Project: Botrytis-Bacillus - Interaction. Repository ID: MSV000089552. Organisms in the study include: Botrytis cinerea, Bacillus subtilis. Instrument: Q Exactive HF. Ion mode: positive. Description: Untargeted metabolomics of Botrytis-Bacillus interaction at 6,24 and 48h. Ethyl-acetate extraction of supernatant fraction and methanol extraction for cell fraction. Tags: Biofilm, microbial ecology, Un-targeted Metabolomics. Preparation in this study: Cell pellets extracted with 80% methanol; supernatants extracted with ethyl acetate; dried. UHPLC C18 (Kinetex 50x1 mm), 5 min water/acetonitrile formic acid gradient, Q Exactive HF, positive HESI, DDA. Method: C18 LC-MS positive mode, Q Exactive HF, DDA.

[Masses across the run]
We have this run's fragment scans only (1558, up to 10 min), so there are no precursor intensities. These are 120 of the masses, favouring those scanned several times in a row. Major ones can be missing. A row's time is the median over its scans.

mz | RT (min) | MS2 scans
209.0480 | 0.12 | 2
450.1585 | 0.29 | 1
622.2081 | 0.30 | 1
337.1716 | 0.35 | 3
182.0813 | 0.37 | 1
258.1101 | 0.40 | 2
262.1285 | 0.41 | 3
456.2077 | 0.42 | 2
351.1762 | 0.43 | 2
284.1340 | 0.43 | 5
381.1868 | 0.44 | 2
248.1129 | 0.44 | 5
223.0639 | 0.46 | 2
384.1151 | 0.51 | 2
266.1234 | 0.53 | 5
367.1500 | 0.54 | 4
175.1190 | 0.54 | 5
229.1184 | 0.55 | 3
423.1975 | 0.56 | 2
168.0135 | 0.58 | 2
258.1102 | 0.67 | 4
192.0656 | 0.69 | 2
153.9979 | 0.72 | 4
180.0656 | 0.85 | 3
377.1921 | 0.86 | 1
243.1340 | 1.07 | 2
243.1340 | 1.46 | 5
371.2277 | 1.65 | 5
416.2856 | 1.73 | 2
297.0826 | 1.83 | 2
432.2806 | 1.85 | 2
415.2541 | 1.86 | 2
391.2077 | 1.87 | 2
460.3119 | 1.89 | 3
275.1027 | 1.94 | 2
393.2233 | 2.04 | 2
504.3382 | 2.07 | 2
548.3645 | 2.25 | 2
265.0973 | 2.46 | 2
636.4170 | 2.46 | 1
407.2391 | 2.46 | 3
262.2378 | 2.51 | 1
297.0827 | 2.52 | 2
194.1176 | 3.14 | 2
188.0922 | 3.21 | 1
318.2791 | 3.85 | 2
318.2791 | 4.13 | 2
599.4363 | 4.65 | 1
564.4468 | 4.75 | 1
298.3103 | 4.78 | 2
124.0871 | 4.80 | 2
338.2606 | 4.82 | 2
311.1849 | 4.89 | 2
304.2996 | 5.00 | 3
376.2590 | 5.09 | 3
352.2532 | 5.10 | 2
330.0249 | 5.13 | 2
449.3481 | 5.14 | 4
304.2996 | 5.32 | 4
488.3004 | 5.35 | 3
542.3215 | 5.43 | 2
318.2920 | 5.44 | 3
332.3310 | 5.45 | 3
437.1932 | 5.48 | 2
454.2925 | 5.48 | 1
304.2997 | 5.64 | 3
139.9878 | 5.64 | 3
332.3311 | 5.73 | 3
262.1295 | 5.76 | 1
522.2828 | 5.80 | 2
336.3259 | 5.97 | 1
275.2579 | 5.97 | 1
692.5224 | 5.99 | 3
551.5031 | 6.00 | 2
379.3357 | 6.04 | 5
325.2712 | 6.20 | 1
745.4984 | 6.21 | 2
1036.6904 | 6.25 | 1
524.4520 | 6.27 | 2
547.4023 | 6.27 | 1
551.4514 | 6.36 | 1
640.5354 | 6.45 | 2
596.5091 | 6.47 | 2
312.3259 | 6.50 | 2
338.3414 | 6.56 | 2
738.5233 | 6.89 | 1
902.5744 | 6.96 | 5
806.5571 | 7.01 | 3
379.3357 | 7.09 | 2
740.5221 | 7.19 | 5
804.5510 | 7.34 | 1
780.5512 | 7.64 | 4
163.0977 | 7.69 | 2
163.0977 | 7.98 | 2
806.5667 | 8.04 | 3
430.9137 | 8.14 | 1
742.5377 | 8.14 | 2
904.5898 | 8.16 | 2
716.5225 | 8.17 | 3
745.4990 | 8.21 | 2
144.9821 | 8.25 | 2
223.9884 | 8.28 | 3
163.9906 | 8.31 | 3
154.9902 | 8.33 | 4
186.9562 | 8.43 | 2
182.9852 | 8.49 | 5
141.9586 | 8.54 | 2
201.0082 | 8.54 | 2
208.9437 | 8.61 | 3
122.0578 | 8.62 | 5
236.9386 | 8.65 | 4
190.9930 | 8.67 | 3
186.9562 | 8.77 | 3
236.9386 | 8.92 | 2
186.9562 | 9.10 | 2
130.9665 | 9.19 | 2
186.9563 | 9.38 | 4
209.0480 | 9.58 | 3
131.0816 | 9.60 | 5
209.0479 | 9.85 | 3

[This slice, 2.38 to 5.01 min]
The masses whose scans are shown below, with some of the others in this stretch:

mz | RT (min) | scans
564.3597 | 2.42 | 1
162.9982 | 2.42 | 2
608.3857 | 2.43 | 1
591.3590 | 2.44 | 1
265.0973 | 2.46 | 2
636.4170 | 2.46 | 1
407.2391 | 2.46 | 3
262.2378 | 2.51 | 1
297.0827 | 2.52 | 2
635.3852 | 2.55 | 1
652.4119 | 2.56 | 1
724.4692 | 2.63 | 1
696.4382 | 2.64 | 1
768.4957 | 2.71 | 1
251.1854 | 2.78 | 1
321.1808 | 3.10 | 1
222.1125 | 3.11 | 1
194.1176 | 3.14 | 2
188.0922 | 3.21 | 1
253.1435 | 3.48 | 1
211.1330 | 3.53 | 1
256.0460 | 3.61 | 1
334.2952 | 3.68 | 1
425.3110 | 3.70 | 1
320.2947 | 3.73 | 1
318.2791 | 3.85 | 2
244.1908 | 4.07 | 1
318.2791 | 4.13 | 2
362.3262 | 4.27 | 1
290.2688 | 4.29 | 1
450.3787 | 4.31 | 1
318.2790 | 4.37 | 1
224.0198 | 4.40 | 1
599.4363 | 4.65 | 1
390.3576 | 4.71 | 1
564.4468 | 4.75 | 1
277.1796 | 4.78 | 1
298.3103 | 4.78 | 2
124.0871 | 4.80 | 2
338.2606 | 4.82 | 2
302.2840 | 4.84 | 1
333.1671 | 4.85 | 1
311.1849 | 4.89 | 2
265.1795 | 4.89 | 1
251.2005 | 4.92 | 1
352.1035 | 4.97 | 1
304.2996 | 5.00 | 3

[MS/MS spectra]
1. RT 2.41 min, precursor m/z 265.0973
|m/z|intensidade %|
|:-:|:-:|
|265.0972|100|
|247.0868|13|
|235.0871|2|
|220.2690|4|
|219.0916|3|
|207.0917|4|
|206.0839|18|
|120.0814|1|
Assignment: Likely Perlolyrine, OCc1ccc(-c2nccc3c2[nH]c2ccccc23)o1 (C16H12N2O2, [M+H]+).
Peak assignments:
  206.0839 = C14H10N2+•
  207.0917 = C14H11N2+ (C2H2O2 lost)
  219.0916 = C15H11N2+ (CH2O2 lost)
  235.0871 = C15H11N2O+ (CH2O lost)
  247.0868 = C16H11N2O+ (H2O lost)
  265.0972 = precursor
Structure candidates for C16H12N2O2 [M+H]+, most likely first:
  Perlolyrine, OCc1ccc(-c2nccc3c2[nH]c2ccccc23)o1, p=72%
  not listed, p=28%

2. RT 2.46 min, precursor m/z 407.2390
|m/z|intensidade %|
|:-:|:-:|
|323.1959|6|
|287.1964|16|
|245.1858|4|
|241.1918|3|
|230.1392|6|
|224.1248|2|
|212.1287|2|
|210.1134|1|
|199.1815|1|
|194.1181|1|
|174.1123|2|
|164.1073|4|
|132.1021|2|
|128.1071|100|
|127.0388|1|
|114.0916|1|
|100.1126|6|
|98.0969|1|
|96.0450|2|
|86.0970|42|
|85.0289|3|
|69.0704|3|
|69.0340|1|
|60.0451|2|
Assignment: Tentative formulas, best first: C18H35N2O8+ 0.59. Assuming C18H35N2O8+: fragment formulas: 287.1964 C14H27N2O4+, 230.1392 C11H20NO4+, 164.1073 C10H14NO+, 128.1071 C7H14NO+, 100.1126 C6H14N+, 86.0970 C5H12N+.

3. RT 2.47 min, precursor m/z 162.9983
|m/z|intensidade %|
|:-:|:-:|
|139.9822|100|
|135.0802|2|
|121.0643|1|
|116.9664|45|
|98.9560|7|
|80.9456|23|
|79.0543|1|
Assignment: Likely inorganic or metal-containing ion.

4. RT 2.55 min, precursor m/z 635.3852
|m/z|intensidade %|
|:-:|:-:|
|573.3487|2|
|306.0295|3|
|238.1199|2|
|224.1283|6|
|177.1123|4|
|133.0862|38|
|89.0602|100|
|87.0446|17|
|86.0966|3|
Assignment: Likely HO-PEG14-OH, OCCOCCOCCOCCOCCOCCOCCOCCOCCOCCOCCOCCOCCOCCO (C28H58O15, [M+H]+). Likely class: Organooxygen compounds.
Peak assignments:
  87.0446 = C4H7O2+
  89.0602 = C4H9O2+ (piece *CCOCCO)
  133.0862 = C6H13O3+ (piece *CCOCCOCCO)
  177.1123 = C8H17O4+ (piece *CCOCCOCCOCCO)
Structure candidates for C28H58O15 [M+H]+, most likely first:
  HO-PEG14-OH, OCCOCCOCCOCCOCCOCCOCCOCCOCCOCCOCCOCCOCCOCCO, p=82%
  not listed, p=18%

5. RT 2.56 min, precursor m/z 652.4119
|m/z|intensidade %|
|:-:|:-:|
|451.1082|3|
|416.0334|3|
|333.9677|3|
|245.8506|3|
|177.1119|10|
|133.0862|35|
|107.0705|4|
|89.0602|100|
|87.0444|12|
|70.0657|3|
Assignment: Elutes with scan 4, and together they fit one molecule, C28H58O15, as [M+H]+ there and [M+NH4]+ here. Likely HO-PEG14-OH, OCCOCCOCCOCCOCCOCCOCCOCCOCCOCCOCCOCCOCCOCCO (C28H58O15, [M+NH4]+). Likely class: Organooxygen compounds.
Peak assignments:
  87.0444 = C4H7O2+
  89.0602 = C4H9O2+ (piece *CCOCCO)
  133.0862 = C6H13O3+ (piece *CCOCCOCCO)
  177.1119 = C8H17O4+ (piece *CCOCCOCCOCCO)
Structure candidates for C28H58O15 [M+NH4]+, most likely first:
  HO-PEG14-OH, OCCOCCOCCOCCOCCOCCOCCOCCOCCOCCOCCOCCOCCOCCO, p=86%
  not listed, p=14%

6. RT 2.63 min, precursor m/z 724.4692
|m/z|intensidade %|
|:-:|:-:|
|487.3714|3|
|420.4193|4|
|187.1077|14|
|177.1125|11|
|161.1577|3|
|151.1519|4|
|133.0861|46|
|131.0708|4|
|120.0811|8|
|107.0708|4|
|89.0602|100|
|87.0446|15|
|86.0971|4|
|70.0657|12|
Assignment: Ion formula probably C32H70NO16+. The call may need more than this one scan.
Peak assignments:
  87.0446 = C4H7O2+
  89.0602 = C4H9O2+
  131.0708 = C6H11O3+
  133.0861 = C6H13O3+
  177.1125 = C8H17O4+
Structure candidates for C32H66O16 [M+NH4]+, most likely first:
  COCCOCCOCCOCCOCCOCCOCCOCCOCCOCCOCCOCCOCCOCCOCCOC, p=29%
  not listed, p=71%

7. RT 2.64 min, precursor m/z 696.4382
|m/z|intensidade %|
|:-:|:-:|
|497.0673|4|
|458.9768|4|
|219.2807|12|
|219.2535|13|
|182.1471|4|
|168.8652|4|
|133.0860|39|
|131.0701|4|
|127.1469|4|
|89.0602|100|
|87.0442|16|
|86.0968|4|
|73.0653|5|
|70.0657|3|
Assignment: Likely HO-PEG15-OH, OCCOCCOCCOCCOCCOCCOCCOCCOCCOCCOCCOCCOCCOCCOCCO (C30H62O16, [M+NH4]+). Likely class: Organooxygen compounds.
Peak assignments:
  73.0653 = C4H9O+
  87.0442 = C4H7O2+
  89.0602 = C4H9O2+ (piece *CCOCCO)
  133.0860 = C6H13O3+ (piece *CCOCCOCCO)
Structure candidates for C30H62O16 [M+NH4]+, most likely first:
  HO-PEG15-OH, OCCOCCOCCOCCOCCOCCOCCOCCOCCOCCOCCOCCOCCOCCOCCO, p=85%
  not listed, p=15%

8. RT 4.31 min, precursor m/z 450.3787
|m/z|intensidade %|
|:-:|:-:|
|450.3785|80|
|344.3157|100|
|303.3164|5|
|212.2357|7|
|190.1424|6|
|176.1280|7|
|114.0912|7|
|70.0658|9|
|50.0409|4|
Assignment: [M+H]+ of C24H51NO6; a weak lead is CCCCCCCCCCCCN(CCOCCOCCO)CCOCCOCCO or something close to it.
Peak assignments:
  70.0658 = C4H8N+
  114.0912 = C6H12NO+
  176.1280 = C8H18NO3+
  344.3157 = C20H42NO3+
  450.3785 = precursor

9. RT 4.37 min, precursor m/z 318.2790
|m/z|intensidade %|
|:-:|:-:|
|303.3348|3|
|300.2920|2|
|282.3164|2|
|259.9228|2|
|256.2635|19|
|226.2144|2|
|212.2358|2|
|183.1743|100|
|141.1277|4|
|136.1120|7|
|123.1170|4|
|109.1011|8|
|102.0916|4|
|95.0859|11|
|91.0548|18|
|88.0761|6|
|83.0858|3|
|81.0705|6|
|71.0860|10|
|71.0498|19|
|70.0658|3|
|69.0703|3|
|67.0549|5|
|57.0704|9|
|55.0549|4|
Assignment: Likely formula C21H36NO ([M]+, ion C21H36NO+). Likely class: Benzene and substituted derivatives.
Peak assignments:
  57.0704 = C4H9+
  67.0549 = C5H7+
  71.0498 = C4H7O+
  71.0860 = C5H11+
  81.0705 = C6H9+
  88.0761 = C4H10NO+
  91.0548 = C7H7+
  95.0859 = C7H11+
  102.0916 = C5H12NO+
  109.1011 = C8H13+
  136.1120 = C9H14N+
  183.1743 = C12H23O+
Structure candidates for C21H36NO [M]+, most likely first:
  CCCCCCCCC(=O)CCC[N+](C)(C)Cc1ccccc1 (in silico), p=22%
  not listed, p=78%

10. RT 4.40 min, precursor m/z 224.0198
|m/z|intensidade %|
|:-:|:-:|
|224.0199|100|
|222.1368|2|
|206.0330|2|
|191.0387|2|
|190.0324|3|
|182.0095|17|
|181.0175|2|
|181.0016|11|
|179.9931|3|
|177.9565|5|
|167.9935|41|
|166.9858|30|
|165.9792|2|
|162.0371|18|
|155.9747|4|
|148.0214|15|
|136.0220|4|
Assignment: Likely 1-(1,3-benzothiazol-2-ylsulfanyl)propan-2-one, CC(=O)CSc1nc2ccccc2s1 (C10H9NOS2, [M+H]+).
Peak assignments:
  136.0220 = C7H6NS+ (piece *c1nc2ccccc2s1)
  148.0214 = C8H6NS+ (C2H4OS lost)
  162.0371 = C9H8NS+ (CH2OS lost)
  165.9792 = C7H4NS2+ (piece *Sc1nc2ccccc2s1)
  166.9858 = C7H5NS2+•
  167.9935 = C7H6NS2+ (piece *Sc1nc2ccccc2s1)
  179.9931 = C8H6NS2+ (C2H4O lost)
  181.0016 = C8H7NS2+•
  182.0095 = C8H8NS2+ (C2H2O lost)
  190.0324 = C10H8NOS+ (H2S lost)
  224.0199 = precursor
Structure candidates for C10H9NOS2 [M+H]+, most likely first:
  1-(1,3-benzothiazol-2-ylsulfanyl)propan-2-one, CC(=O)CSc1nc2ccccc2s1, p=76%
  not listed, p=24%

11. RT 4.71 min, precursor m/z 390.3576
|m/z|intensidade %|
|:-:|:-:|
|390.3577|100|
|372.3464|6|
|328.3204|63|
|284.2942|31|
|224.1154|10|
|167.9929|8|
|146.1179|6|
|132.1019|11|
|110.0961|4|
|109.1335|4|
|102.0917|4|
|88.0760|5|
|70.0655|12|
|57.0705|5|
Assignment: Likely formula C22H47NO4 ([M+H]+, ion C22H48NO4+).

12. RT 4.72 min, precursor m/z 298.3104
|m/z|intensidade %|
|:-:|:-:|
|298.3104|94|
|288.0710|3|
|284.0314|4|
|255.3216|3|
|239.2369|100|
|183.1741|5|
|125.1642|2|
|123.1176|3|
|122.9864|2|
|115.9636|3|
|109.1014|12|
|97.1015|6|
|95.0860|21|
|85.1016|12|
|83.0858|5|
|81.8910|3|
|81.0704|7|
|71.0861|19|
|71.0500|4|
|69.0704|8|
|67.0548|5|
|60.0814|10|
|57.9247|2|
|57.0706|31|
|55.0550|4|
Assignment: Likely formula C19H40NO ([M]+, ion C19H40NO+).
Peak assignments:
  57.0706 = C4H9+
  60.0814 = C3H10N+
  67.0548 = C5H7+
  69.0704 = C5H9+
  71.0861 = C5H11+
  81.0704 = C6H9+
  83.0858 = C6H11+
  85.1016 = C6H13+
  95.0860 = C7H11+
  97.1015 = C7H13+
  109.1014 = C8H13+
  183.1741 = C12H23O+
  239.2369 = C16H31O+ (C3H9N lost)
  298.3104 = precursor
Structure candidates for C19H40NO [M]+, most likely first:
  CCCCCCCCCCCCC(=O)CCC[N+](C)(C)C (in silico), p=15%
  trimethyl(5-oxohexadecyl)azanium, CCCCCCCCCCCC(=O)CCCC[N+](C)(C)C, p=5%
  not listed, p=80%

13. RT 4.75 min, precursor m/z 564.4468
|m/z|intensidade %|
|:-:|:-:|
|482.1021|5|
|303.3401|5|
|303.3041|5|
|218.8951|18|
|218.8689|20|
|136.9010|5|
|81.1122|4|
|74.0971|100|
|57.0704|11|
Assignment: By mass alone: 74.0971 C4H12N+, 57.0704 C4H9+. Tentative formulas, best first: C30H62NO8+ 0.49.

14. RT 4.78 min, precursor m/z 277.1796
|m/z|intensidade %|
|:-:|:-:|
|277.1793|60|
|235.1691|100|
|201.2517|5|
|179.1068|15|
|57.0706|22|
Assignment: [M+H]+ of C17H24O3; a weak lead is (2,6-ditert-butyl-4-formylphenyl) acetate, CC(=O)Oc1c(C(C)(C)C)cc(C=O)cc1C(C)(C)C or something close to it.
Peak assignments:
  57.0706 = C4H9+
  179.1068 = C11H15O2+ (C6H10O lost)
  235.1691 = C15H23O2+ (C2H2O lost)
  277.1793 = precursor
Structure candidates for C17H24O3 [M+H]+, most likely first:
  (2,6-ditert-butyl-4-formylphenyl) acetate, CC(=O)Oc1c(C(C)(C)C)cc(C=O)cc1C(C)(C)C, p=21%
  (2,4-ditert-butyl-6-formylphenyl) acetate, CC(=O)Oc1c(C=O)cc(C(C)(C)C)cc1C(C)(C)C, p=5%
  (3,6-ditert-butyl-2-formylphenyl) acetate, CC(=O)Oc1c(C(C)(C)C)ccc(C(C)(C)C)c1C=O, p=3%
  CC(=O)OC=C1C=C(C(C)(C)C)C(=O)C(C(C)(C)C)=C1, p=3%
  not listed, p=68%

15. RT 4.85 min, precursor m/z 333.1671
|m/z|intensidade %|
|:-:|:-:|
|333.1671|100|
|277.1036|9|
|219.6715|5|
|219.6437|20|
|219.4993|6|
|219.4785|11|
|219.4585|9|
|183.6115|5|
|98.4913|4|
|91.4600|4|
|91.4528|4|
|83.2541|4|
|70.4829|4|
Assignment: Ion formula probably C17H26NaO5+. This ion alone may not settle the call.

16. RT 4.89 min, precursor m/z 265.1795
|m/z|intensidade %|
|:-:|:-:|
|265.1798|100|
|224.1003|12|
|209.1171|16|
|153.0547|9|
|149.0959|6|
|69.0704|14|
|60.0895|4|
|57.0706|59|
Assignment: Likely formula C16H24O3 ([M+H]+, ion C16H25O3+).
Peak assignments:
  57.0706 = C4H9+
  69.0704 = C5H9+
  149.0959 = C10H13O+
  153.0547 = C8H9O3+
  209.1171 = C12H17O3+ (C4H8 lost)
  265.1798 = precursor

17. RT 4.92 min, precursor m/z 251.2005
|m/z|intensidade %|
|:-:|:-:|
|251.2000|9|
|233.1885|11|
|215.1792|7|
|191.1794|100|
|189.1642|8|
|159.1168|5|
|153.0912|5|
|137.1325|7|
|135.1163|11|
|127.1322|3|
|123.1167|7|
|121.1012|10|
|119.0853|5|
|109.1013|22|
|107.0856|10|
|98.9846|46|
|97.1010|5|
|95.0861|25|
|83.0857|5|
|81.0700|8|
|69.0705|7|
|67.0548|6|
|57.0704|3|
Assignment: [M+H]+ of C16H26O2; best candidate, uncertain: Sclareolide, CC1(C)CCCC2(C)C1CCC1(C)OC(=O)CC12. Likely class: Naphthofurans.
Peak assignments:
  67.0548 = C5H7+
  69.0705 = C5H9+
  81.0700 = C6H9+
  83.0857 = C6H11+
  95.0861 = C7H11+
  97.1010 = C7H13+
  107.0856 = C8H11+
  109.1013 = C8H13+
  119.0853 = C9H11+
  121.1012 = C9H13+
  123.1167 = C9H15+
  135.1163 = C10H15+
  137.1325 = C10H17+
  153.0912 = C9H13O2+ (C7H14 lost)
  189.1642 = C14H21+ (C2H6O2 lost)
  191.1794 = C14H23+ (C2H4O2 lost)
  215.1792 = C16H23+ (2 H2O lost)
  251.2000 = precursor
Structure candidates for C16H26O2 [M+H]+, most likely first:
  Sclareolide, CC1(C)CCCC2(C)C1CCC1(C)OC(=O)CC12, p=65%
  CC1CCC2C(C)(C)CCCC23OC(=O)CC13C, p=7%
  CC1CC2C(C)(C)CCCC2(C)C2CC(=O)OC12, p=6%
  CC1CCC2C(C)(C)CCCC23CC(=O)OC13C, p=5%
  CC1CCCC2(C)C1CCC(C)C21CCC(=O)O1, p=3%
  not listed, p=14%

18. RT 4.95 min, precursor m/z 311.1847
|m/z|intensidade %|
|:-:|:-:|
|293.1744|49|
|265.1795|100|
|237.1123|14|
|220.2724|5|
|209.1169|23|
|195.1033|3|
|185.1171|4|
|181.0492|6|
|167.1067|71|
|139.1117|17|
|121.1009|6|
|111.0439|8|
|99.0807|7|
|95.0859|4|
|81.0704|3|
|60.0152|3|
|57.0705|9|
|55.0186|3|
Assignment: Likely formula C17H26O5 ([M+H]+, ion C17H27O5+). This scan alone may not settle the call.
Peak assignments:
  57.0705 = C4H9+
  99.0807 = C6H11O+
  111.0439 = C6H7O2+
  121.1009 = C9H13+
  139.1117 = C9H15O+
  167.1067 = C10H15O2+
  181.0492 = C9H9O4+
  209.1169 = C12H17O3+
  237.1123 = C13H17O4+ (C4H10O lost)
  265.1795 = C16H25O3+ (CH2O2 lost)
  293.1744 = C17H25O4+ (H2O lost)

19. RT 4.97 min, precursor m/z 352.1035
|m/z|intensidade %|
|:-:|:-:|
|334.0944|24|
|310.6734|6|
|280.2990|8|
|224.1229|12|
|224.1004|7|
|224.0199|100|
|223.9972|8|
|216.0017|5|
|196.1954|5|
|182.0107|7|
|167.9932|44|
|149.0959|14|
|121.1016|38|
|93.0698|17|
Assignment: Losses from the precursor: H2O to 334.0944. By mass alone: 121.1016 C9H13+, 93.0698 C7H9+.

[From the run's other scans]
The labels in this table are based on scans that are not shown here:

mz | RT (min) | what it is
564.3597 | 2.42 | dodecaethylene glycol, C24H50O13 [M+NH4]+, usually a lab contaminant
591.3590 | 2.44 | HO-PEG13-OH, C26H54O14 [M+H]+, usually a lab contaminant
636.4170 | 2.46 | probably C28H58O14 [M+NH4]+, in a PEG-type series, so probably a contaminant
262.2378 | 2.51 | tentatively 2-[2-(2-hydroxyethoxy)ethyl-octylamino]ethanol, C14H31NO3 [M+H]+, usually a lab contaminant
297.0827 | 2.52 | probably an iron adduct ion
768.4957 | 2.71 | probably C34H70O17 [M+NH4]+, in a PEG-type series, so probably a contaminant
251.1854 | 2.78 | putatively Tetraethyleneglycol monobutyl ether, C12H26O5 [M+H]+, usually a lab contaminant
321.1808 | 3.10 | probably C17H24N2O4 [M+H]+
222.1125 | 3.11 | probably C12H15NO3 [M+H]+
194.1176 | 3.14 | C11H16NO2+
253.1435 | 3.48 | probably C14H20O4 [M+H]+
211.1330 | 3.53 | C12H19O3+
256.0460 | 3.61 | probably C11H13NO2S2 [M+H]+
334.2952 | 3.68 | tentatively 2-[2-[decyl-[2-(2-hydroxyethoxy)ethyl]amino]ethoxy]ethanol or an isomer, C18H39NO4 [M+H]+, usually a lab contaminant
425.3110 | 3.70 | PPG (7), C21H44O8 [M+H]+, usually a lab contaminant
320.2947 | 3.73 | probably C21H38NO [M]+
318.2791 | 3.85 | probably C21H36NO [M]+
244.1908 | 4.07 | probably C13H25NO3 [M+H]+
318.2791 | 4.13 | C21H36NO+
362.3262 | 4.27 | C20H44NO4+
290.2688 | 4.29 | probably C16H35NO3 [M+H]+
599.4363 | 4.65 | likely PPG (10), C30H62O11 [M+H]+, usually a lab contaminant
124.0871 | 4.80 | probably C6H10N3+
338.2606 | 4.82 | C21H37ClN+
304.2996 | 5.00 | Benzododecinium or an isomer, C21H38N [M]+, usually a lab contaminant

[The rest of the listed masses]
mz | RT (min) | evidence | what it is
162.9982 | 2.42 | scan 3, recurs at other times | probably an inorganic or metal-containing ion (perhaps background, or a peak's tail)
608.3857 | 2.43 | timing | probably [M+NH4]+ of the molecule that gives 591.3590 (HO-PEG13-OH), usually a lab contaminant
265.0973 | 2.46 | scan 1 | likely Perlolyrine, C16H12N2O2 [M+H]+
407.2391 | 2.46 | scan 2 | unknown
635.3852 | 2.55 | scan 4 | likely HO-PEG14-OH, C28H58O15 [M+H]+, usually a lab contaminant
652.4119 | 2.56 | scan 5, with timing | probably [M+NH4]+ of the molecule that gives 635.3852 (likely HO-PEG14-OH), usually a lab contaminant
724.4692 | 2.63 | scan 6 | tentatively C32H70NO16+, in a PEG-type series, so probably a contaminant
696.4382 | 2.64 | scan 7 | likely HO-PEG15-OH, C30H62O16 [M+NH4]+, usually a lab contaminant
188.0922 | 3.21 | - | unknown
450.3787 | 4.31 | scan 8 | tentatively CCCCCCCCCCCCN(CCOCCOCCO)CCOCCOCCO or an isomer, C24H51NO6 [M+H]+, usually a lab contaminant
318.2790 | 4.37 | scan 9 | probably C21H36NO [M]+
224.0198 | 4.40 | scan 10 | likely 1-(1,3-benzothiazol-2-ylsulfanyl)propan-2-one, C10H9NOS2 [M+H]+, usually a lab contaminant
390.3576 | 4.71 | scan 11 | probably C22H47NO4 [M+H]+
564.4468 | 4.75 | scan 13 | unknown
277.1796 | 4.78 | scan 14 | tentatively (2,6-ditert-butyl-4-formylphenyl) acetate or an isomer, C17H24O3 [M+H]+, usually a lab contaminant
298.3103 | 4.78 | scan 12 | probably C19H40NO [M]+
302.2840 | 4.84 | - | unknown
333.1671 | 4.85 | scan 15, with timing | probably [M+Na]+ of the molecule that gives 311.1849 (C17H26O5)
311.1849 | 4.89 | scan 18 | probably C17H26O5 [M+H]+
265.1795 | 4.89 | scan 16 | probably C16H24O3 [M+H]+
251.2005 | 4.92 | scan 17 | tentatively Sclareolide, C16H26O2 [M+H]+
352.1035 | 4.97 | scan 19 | unknown

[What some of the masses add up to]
- At 2.44 min, 2 masses probably come from one molecule, HO-PEG13-OH (C26H54O14), usually a lab contaminant: 591.3590 [M+H]+ and 608.3857 [M+NH4]+.
- At 2.55 min, 2 masses probably come from one molecule, likely HO-PEG14-OH (C28H58O15), usually a lab contaminant: 635.3852 [M+H]+ and 652.4119 [M+NH4]+.
- At 4.89 min, 2 masses probably come from one molecule, C17H26O5: 311.1849 [M+H]+ and 333.1671 [M+Na]+.